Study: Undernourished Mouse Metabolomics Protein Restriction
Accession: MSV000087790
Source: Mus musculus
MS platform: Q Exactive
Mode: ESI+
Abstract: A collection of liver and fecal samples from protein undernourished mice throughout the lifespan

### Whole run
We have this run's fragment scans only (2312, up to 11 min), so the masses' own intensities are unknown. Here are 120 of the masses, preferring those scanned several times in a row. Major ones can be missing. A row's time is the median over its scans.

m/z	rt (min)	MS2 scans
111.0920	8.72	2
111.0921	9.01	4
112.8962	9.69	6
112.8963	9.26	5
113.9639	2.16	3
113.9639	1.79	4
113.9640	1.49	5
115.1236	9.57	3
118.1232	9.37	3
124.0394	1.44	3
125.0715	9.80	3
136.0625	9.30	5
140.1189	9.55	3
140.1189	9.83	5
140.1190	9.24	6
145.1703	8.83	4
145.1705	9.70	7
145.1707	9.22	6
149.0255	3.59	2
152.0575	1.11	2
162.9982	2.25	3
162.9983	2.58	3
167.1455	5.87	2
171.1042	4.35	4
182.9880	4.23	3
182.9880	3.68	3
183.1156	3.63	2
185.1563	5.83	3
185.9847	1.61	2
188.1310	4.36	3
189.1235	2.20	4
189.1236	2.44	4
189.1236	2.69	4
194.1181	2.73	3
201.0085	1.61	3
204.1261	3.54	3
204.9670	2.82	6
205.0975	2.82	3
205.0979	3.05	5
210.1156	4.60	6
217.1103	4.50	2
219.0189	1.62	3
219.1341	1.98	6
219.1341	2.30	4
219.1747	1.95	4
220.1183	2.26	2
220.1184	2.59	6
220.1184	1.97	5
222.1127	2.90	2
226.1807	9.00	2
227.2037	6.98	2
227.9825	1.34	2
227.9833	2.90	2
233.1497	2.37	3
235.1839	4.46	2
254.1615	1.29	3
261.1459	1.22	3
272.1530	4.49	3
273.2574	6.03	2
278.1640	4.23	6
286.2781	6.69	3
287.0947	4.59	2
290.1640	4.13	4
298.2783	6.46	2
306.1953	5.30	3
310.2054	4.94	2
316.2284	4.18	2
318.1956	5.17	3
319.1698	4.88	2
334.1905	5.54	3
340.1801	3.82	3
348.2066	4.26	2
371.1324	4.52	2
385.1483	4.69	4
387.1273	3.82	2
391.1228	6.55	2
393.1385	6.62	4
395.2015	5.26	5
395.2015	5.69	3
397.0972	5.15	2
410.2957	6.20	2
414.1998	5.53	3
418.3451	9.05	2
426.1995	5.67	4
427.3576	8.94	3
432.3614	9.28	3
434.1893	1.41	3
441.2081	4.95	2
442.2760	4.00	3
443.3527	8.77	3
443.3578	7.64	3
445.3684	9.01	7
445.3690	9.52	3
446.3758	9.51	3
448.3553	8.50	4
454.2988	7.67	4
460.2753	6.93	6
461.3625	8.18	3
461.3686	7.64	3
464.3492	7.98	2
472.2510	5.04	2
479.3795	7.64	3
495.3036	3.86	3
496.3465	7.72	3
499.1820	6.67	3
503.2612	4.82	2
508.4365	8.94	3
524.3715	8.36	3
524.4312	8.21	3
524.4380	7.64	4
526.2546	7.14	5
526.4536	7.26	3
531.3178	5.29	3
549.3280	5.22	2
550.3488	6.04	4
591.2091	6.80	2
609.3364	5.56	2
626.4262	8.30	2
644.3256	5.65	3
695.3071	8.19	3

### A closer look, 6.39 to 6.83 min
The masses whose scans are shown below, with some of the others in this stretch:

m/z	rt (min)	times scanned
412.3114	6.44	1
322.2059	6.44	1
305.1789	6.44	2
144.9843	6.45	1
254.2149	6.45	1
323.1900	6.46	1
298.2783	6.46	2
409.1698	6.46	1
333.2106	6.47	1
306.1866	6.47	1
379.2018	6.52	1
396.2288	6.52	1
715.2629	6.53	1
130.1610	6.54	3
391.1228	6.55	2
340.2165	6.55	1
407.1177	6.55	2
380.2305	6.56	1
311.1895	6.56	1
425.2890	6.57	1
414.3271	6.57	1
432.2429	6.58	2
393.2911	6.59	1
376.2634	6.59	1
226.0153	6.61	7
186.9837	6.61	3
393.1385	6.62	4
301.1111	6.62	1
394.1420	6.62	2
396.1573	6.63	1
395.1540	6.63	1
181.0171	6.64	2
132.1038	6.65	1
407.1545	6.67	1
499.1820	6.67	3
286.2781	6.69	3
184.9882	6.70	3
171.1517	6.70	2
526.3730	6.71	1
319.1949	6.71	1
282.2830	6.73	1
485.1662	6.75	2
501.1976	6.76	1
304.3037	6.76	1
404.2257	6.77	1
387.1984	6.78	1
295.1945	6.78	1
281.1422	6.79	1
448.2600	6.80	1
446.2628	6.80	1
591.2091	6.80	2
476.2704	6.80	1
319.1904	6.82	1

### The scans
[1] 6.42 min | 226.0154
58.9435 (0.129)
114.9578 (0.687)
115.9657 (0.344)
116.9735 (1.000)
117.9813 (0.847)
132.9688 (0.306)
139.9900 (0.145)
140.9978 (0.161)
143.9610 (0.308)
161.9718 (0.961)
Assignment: Reads as inorganic or metal-containing ion.

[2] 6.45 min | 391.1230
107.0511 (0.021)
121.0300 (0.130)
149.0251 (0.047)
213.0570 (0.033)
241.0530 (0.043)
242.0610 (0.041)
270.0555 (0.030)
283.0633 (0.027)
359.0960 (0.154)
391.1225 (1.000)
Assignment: Mass differences fit CH4O to 359.0960. Formula candidates: C14H24NaO11+, score 0.39; C20H23O6S+, score 0.18.

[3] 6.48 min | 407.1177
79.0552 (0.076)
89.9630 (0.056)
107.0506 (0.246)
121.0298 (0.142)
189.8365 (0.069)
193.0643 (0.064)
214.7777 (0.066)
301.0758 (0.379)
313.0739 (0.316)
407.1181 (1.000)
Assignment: Best ion formula, uncertain: C23H19O7+. This scan alone may not settle the call.
Annotated peaks:
- 313.0739 C17H13O6+
- 193.0643 C14H9O+
- 121.0298 C7H5O2+
- 107.0506 C7H7O+
- 79.0552 C6H7+

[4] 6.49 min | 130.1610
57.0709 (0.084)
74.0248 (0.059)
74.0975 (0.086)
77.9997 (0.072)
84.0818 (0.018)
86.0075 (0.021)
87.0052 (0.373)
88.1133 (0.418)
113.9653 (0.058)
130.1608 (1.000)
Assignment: The ion is C8H20N+. Likely class: Organonitrogen compounds. This scan alone may not settle the call.
Annotated peaks:
- 130.1608 precursor
- 88.1133 C5H14N+
- 74.0975 C4H12N+
- 57.0709 C4H9+

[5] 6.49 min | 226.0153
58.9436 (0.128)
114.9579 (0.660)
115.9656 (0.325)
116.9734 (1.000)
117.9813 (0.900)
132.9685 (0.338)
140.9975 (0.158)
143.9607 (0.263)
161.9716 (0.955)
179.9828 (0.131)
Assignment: Reads as inorganic or metal-containing ion.

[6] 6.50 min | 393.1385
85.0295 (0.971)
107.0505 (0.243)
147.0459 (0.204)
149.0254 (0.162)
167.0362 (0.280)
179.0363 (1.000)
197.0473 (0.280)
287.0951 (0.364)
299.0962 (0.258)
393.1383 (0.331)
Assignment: Likely formula C23H20O6 ([M+H]+, ion C23H21O6+). This scan alone may not settle the call.
Structure candidates for C23H20O6 [M+H]+, most likely first:
- COc1cc(O)c(Cc2ccccc2O)c(O)c1C(=O)C=Cc1ccc(O)cc1 12%
- something else 88%
Annotated peaks:
- 393.1383 precursor
- 287.0951 C16H15O5+
- 149.0254 C8H5O3+
- 147.0459 C9H7O2+
- 107.0505 C7H7O+
- 85.0295 C4H5O2+

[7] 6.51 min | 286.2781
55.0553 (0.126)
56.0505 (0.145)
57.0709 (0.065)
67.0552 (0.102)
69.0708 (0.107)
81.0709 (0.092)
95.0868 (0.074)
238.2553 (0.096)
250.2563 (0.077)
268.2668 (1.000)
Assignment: Likely formula C17H35NO2 ([M+H]+, ion C17H36NO2+). This scan alone may not settle the call.
Annotated peaks:
- 268.2668 C17H34NO+
- 238.2553 C16H32N+
- 95.0868 C7H11+
- 81.0709 C6H9+
- 69.0708 C5H9+
- 67.0552 C5H7+
- 57.0709 C4H9+
- 56.0505 C3H6N+
- 55.0553 C4H7+

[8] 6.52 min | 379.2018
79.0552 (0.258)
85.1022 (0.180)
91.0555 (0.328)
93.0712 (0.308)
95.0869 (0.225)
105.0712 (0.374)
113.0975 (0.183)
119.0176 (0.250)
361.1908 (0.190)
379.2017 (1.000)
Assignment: Mass differences fit H2O to 361.1908. Low-mass fragments fit 95.0869 C7H11+, 93.0712 C7H9+, 85.1022 C6H13+, 79.0552 C6H7+. Formula candidates: C15H31N4O5S+, score 0.20.

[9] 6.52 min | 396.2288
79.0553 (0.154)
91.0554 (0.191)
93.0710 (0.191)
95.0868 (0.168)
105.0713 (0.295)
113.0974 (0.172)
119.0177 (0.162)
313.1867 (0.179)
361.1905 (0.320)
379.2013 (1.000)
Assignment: Mass differences fit NH3 to 379.2013, H2O + NH3 to 361.1905. Low-mass fragments fit 95.0868 C7H11+, 93.0710 C7H9+, 79.0553 C6H7+. Formula candidates: C18H35N3NaO3S+, score 0.21.

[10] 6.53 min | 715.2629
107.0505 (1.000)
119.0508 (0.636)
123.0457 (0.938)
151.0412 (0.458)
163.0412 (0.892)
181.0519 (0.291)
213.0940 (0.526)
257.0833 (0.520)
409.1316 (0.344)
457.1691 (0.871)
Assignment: Best ion formula, uncertain: C43H39O10+. This scan alone may not settle the call.
Annotated peaks:
- 457.1691 C28H25O6+
- 409.1316 C23H21O7+
- 257.0833 C15H13O4+
- 181.0519 C9H9O4+
- 123.0457 C7H7O2+
- 119.0508 C8H7O+
- 107.0505 C7H7O+

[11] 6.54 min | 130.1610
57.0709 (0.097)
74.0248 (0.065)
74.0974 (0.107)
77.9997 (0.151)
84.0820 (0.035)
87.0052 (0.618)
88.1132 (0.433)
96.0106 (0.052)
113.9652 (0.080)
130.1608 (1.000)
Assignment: The ion is C8H20N+. This scan alone may not settle the call.

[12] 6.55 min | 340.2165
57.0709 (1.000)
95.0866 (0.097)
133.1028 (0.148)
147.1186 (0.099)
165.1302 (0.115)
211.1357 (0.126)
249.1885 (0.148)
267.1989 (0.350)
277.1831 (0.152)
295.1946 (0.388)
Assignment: The ion is C18H30NO5+. This scan alone may not settle the call.
Annotated peaks:
- 277.1831 C17H25O3+
- 267.1989 C16H27O3+
- 147.1186 C11H15+
- 133.1028 C10H13+
- 95.0866 C7H11+
- 57.0709 C4H9+

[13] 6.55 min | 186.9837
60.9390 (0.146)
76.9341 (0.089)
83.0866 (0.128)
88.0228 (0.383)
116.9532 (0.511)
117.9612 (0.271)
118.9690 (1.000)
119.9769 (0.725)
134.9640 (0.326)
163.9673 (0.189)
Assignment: Reads as inorganic or metal-containing ion.

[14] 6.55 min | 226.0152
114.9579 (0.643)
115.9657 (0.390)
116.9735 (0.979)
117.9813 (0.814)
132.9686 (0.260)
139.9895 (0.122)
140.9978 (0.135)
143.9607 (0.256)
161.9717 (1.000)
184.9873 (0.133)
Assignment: Reads as inorganic or metal-containing ion.

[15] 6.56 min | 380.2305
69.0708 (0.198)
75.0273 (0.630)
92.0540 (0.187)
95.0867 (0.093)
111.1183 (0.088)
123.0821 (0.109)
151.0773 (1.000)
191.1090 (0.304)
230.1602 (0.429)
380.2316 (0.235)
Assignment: Likely formula C21H33NO3S ([M+H]+, ion C21H34NO3S+). Likely class: Benzopyrans. This scan alone may not settle the call.
Structure candidates for C21H33NO3S [M+H]+, most likely first:
- CSCCNC(=O)C(C)CCCC1(C)CCc2cc(O)c(C)c(C)c2O1 (in silico) 17%
- something else 83%
Annotated peaks:
- 230.1602 C12H24NOS+
- 123.0821 C8H11O+
- 111.1183 C8H15+
- 95.0867 C7H11+
- 92.0540 C3H10NS+
- 75.0273 C3H7S+
- 69.0708 C5H9+

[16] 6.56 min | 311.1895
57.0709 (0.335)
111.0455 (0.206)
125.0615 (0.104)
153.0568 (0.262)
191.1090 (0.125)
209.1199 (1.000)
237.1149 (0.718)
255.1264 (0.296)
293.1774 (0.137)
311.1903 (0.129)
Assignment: Best ion formula, uncertain: C17H27O5+.
Annotated peaks:
- 293.1774 C17H25O4+
- 237.1149 C13H17O4+
- 209.1199 C12H17O3+
- 191.1090 C12H15O2+
- 125.0615 C7H9O2+
- 111.0455 C6H7O2+
- 57.0709 C4H9+

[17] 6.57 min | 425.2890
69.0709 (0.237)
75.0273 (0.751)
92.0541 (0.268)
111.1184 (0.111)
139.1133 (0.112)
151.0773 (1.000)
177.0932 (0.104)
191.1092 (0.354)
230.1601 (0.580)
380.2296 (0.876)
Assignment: Mass differences fit C2H7N to 380.2296. Low-mass fragments fit 111.1184 C8H15+, 69.0709 C5H9+.

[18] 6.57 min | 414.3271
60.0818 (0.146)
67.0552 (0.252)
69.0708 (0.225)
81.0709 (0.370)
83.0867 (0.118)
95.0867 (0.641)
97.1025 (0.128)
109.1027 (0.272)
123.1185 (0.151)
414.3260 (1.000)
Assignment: Likely formula C23H43NO5 ([M+H]+, ion C23H44NO5+). This scan alone may not settle the call.
Annotated peaks:
- 414.3260 precursor
- 123.1185 C9H15+
- 109.1027 C8H13+
- 97.1025 C7H13+
- 95.0867 C7H11+
- 83.0867 C6H11+
- 81.0709 C6H9+
- 69.0708 C5H9+
- 67.0552 C5H7+
- 60.0818 C3H10N+

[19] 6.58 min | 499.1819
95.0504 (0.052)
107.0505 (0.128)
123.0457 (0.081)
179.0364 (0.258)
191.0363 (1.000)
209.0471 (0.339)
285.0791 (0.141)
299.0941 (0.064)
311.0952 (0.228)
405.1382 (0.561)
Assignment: Likely formula C30H26O7 ([M+H]+, ion C30H27O7+). This scan alone may not settle the call.
Annotated peaks:
- 405.1382 C24H21O6+
- 311.0952 C18H15O5+
- 299.0941 C17H15O5+
- 285.0791 C16H13O5+
- 209.0471 C10H9O5+
- 191.0363 C10H7O4+
- 123.0457 C7H7O2+
- 107.0505 C7H7O+
- 95.0504 C6H7O+

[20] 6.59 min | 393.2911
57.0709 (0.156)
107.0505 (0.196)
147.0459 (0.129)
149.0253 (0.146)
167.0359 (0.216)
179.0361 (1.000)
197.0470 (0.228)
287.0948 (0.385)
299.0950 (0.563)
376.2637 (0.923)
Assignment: The ion is C21H37N4O3+.

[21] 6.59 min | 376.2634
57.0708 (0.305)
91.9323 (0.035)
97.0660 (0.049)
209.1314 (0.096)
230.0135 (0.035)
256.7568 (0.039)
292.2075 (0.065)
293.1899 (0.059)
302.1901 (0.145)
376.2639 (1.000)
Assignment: Likely CC(C)(C)C(=O)Nc1cc(NC(=O)C(C)(C)C)cc(NC(=O)C(C)(C)C)c1 (C21H33N3O3, [M+H]+).
Structure candidates for C21H33N3O3 [M+H]+, most likely first:
- CC(C)(C)C(=O)Nc1cc(NC(=O)C(C)(C)C)cc(NC(=O)C(C)(C)C)c1 71%
- something else 29%
Annotated peaks:
- 376.2639 precursor
- 302.1901 C17H24N3O2+
- 97.0660 C6H9O+
- 57.0708 C4H9+ from *C(C)(C)C

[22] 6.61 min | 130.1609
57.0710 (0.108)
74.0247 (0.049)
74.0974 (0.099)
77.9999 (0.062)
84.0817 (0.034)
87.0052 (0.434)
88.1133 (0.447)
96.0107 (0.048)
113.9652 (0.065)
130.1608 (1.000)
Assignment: The ion is C8H20N+. This scan alone may not settle the call.

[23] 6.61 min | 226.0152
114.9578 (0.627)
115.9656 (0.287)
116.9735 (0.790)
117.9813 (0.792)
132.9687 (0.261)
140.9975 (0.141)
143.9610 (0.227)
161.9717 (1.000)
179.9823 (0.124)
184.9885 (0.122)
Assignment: Reads as inorganic or metal-containing ion.

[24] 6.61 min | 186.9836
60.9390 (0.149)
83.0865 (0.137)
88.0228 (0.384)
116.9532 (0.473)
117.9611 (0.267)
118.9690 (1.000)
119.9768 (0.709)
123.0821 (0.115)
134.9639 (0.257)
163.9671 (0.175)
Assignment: Reads as inorganic or metal-containing ion.

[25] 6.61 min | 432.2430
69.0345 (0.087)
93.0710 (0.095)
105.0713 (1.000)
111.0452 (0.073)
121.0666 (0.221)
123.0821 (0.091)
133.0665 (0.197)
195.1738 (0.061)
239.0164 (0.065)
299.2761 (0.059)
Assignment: Likely formula C24H30O6 ([M+NH4]+, ion C24H34NO6+). This scan alone may not settle the call.
Structure candidates for C24H30O6 [M+NH4]+, most likely first:
- Dimethyldibenzylidene sorbitol, Cc1ccc(C2OC3COC(c4ccc(C)c(C)c4)OC3C(C(O)CO)O2)cc1C 8%
- Cc1ccc(C2OC3COC(c4ccc(C(C)C)cc4)OC3C(C(O)CO)O2)cc1 (in silico) 6%
- Cc1ccc(C2OC3COC(c4ccc(C)cc4C)OC3C(C(O)CO)O2)c(C)c1 4%
- CCc1ccc(C2OC3COC(c4ccc(CC)cc4)OC3C(C(O)CO)O2)cc1 3%
- something else 79%
Annotated peaks:
- 195.1738 C13H23O+
- 133.0665 C9H9O+
- 123.0821 C8H11O+
- 121.0666 C8H9O+
- 111.0452 C6H7O2+
- 105.0713 C8H9+
- 93.0710 C7H9+
- 69.0345 C4H5O+

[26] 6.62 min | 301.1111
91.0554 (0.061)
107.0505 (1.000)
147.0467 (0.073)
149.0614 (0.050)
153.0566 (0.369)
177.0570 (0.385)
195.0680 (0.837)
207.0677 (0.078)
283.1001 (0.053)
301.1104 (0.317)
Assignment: Formula candidates: C14H21O5S+, score 0.27.

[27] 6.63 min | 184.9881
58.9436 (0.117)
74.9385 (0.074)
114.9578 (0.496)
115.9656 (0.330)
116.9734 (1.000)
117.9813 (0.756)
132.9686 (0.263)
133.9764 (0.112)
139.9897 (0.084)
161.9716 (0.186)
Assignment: Reads as inorganic or metal-containing ion.

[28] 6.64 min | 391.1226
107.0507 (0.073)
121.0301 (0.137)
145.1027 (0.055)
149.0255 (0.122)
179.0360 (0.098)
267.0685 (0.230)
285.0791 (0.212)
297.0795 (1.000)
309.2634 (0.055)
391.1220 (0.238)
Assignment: Formula candidates: C20H23O6S+, score 0.34.

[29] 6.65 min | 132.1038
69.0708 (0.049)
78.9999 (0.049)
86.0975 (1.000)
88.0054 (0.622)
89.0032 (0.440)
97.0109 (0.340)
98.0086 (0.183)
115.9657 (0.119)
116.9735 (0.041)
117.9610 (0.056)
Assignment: Best ion formula, uncertain: C6H14NO2+. This scan alone may not settle the call. Some main peaks are unassigned, so the spectrum may be mixed.

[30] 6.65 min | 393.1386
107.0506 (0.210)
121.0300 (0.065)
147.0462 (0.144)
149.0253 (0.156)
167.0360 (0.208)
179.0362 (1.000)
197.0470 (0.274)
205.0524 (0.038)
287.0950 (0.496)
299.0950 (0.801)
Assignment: Likely formula C23H20O6 ([M+H]+, ion C23H21O6+). This scan alone may not settle the call.
Structure candidates for C23H20O6 [M+H]+, most likely first:
- COc1cc(O)c(Cc2ccccc2O)c(O)c1C(=O)C=Cc1ccc(O)cc1 12%
- something else 88%
Annotated peaks:
- 299.0950 C17H15O5+
- 287.0950 C16H15O5+
- 197.0470 C9H9O5+
- 179.0362 C9H7O4+
- 167.0360 C8H7O4+
- 149.0253 C8H5O3+
- 121.0300 C7H5O2+
- 107.0506 C7H7O+

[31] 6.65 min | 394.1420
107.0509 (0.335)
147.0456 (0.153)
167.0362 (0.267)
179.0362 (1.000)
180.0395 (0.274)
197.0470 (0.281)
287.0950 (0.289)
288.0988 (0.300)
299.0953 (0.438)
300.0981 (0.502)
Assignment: Formula candidates: C21H20N3O5+, score 0.17.

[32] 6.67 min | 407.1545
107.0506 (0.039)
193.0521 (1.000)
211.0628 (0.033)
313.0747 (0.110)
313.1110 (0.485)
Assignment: Best ion formula, uncertain: C24H23O6+. This scan alone may not settle the call. Some main peaks are unassigned, so the spectrum may be mixed.

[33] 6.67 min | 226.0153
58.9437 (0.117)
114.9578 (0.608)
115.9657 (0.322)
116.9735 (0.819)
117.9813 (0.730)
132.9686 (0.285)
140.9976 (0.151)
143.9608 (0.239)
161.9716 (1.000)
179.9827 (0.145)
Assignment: Reads as inorganic or metal-containing ion.

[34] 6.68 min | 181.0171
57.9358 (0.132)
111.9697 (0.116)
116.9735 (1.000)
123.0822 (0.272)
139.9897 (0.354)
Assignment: Reads as inorganic or metal-containing ion.

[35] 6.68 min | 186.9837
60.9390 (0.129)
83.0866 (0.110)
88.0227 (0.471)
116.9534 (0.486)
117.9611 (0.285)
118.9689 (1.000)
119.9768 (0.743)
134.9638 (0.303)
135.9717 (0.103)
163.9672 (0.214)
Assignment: Reads as inorganic or metal-containing ion.

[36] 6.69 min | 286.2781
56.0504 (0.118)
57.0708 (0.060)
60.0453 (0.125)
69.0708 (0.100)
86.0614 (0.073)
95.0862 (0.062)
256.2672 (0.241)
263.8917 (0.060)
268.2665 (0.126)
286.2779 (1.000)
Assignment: The ion is C17H36NO2+.
Annotated peaks:
- 268.2665 C17H34NO+
- 95.0862 C7H11+
- 86.0614 C4H8NO+
- 69.0708 C5H9+
- 60.0453 C2H6NO+
- 57.0708 C4H9+
- 56.0504 C3H6N+

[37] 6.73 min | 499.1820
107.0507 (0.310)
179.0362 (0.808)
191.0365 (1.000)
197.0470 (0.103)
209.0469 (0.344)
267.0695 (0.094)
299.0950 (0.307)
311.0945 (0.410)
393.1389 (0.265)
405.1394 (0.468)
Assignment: Likely formula C30H26O7 ([M+H]+, ion C30H27O7+). This scan alone may not settle the call.
Annotated peaks:
- 311.0945 C18H15O5+
- 299.0950 C17H15O5+
- 209.0469 C10H9O5+
- 197.0470 C9H9O5+
- 179.0362 C9H7O4+
- 107.0507 C7H7O+

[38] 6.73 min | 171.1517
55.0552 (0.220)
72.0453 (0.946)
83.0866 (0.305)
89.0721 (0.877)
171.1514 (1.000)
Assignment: Tentatively 3-Cyclohexyl-1,1-dimethylurea, CN(C)C(=O)NC1CCCCC1 (C9H18N2O, [M+H]+). This scan alone may not settle the call.
Structure candidates for C9H18N2O [M+H]+, most likely first:
- 3-Cyclohexyl-1,1-dimethylurea, CN(C)C(=O)NC1CCCCC1 62%
- something else 38%
Annotated peaks:
- 171.1514 precursor
- 89.0721 C3H9N2O+
- 83.0866 C6H11+
- 72.0453 C3H6NO+
- 55.0552 C4H7+

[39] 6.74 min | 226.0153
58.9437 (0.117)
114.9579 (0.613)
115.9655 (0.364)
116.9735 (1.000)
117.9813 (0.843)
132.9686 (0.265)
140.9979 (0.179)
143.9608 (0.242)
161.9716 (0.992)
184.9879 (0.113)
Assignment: Reads as inorganic or metal-containing ion.

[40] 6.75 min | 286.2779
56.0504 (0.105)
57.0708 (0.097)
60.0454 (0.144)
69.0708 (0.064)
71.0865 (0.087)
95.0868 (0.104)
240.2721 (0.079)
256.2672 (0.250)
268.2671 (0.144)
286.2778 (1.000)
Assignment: The ion is C17H36NO2+.
Annotated peaks:
- 95.0868 C7H11+
- 71.0865 C5H11+
- 69.0708 C5H9+
- 60.0454 C2H6NO+
- 57.0708 C4H9+
- 56.0504 C3H6N+

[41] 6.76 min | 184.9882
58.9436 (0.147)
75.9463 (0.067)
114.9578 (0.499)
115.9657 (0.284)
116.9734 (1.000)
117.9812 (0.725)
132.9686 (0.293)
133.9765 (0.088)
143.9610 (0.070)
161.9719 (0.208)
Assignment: Reads as inorganic or metal-containing ion.

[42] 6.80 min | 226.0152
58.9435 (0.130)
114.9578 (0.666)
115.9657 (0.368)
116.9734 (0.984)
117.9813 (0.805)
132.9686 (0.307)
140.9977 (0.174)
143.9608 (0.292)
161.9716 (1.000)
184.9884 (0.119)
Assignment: Reads as inorganic or metal-containing ion.

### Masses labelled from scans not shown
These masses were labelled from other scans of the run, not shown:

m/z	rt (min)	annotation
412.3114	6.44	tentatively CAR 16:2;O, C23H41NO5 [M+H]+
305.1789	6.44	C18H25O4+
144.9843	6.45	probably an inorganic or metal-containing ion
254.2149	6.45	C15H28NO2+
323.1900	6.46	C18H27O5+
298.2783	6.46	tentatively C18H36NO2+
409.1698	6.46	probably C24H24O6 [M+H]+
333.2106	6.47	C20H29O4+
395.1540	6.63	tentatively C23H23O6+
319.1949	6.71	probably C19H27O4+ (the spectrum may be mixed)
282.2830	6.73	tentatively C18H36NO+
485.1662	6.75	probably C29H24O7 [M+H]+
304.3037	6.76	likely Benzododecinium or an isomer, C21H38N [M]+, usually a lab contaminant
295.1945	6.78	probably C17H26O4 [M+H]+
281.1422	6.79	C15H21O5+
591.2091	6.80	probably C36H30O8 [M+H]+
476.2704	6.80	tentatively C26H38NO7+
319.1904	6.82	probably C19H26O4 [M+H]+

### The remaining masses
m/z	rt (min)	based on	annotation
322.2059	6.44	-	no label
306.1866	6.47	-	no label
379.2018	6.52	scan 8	no label
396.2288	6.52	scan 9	no label
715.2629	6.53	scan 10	tentatively C43H39O10+
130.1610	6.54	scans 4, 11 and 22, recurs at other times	probably C8H20N+ (perhaps background, or a peak's tail)
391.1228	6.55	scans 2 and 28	no label
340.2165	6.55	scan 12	probably C18H30NO5+
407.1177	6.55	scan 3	tentatively C23H19O7+
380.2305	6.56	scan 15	probably C21H33NO3S [M+H]+
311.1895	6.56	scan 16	tentatively C17H27O5+
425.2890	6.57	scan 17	no label
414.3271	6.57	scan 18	probably C23H43NO5 [M+H]+
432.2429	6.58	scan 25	probably C24H30O6 [M+NH4]+
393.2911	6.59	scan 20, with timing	probably [M+NH4]+ of the molecule that gives 376.2634 (C21H33N3O3), usually a lab contaminant
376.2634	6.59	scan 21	likely CC(C)(C)C(=O)Nc1cc(NC(=O)C(C)(C)C)cc(NC(=O)C(C)(C)C)c1, C21H33N3O3 [M+H]+, usually a lab contaminant
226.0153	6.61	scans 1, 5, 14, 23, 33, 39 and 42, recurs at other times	probably an inorganic or metal-containing ion (perhaps background, or a peak's tail)
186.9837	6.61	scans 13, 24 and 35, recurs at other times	probably an inorganic or metal-containing ion (perhaps background, or a peak's tail)
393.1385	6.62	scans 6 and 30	probably C23H20O6 [M+H]+
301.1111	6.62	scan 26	no label
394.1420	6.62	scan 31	no label
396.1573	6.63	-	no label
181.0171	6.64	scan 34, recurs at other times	probably an inorganic or metal-containing ion (perhaps background, or a peak's tail)
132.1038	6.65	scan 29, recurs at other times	tentatively C6H14NO2+ (the spectrum may be mixed) (perhaps background, or a peak's tail)
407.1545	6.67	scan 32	tentatively C24H23O6+ (the spectrum may be mixed)
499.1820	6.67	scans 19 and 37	probably C30H26O7 [M+H]+
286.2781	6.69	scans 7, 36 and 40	probably C17H35NO2 [M+H]+
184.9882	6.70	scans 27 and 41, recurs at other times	probably an inorganic or metal-containing ion (perhaps background, or a peak's tail)
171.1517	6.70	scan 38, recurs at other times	tentatively 3-Cyclohexyl-1,1-dimethylurea, C9H18N2O [M+H]+ (perhaps background, or a peak's tail)
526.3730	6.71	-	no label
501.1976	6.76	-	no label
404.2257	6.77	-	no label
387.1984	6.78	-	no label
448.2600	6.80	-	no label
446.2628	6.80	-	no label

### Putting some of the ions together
- At 6.59 min, 2 masses probably come from one molecule, likely CC(C)(C)C(=O)Nc1cc(NC(=O)C(C)(C)C)cc(NC(=O)C(C)(C)C)c1 (C21H33N3O3), usually a lab contaminant: 376.2634 [M+H]+ and 393.2911 [M+NH4]+.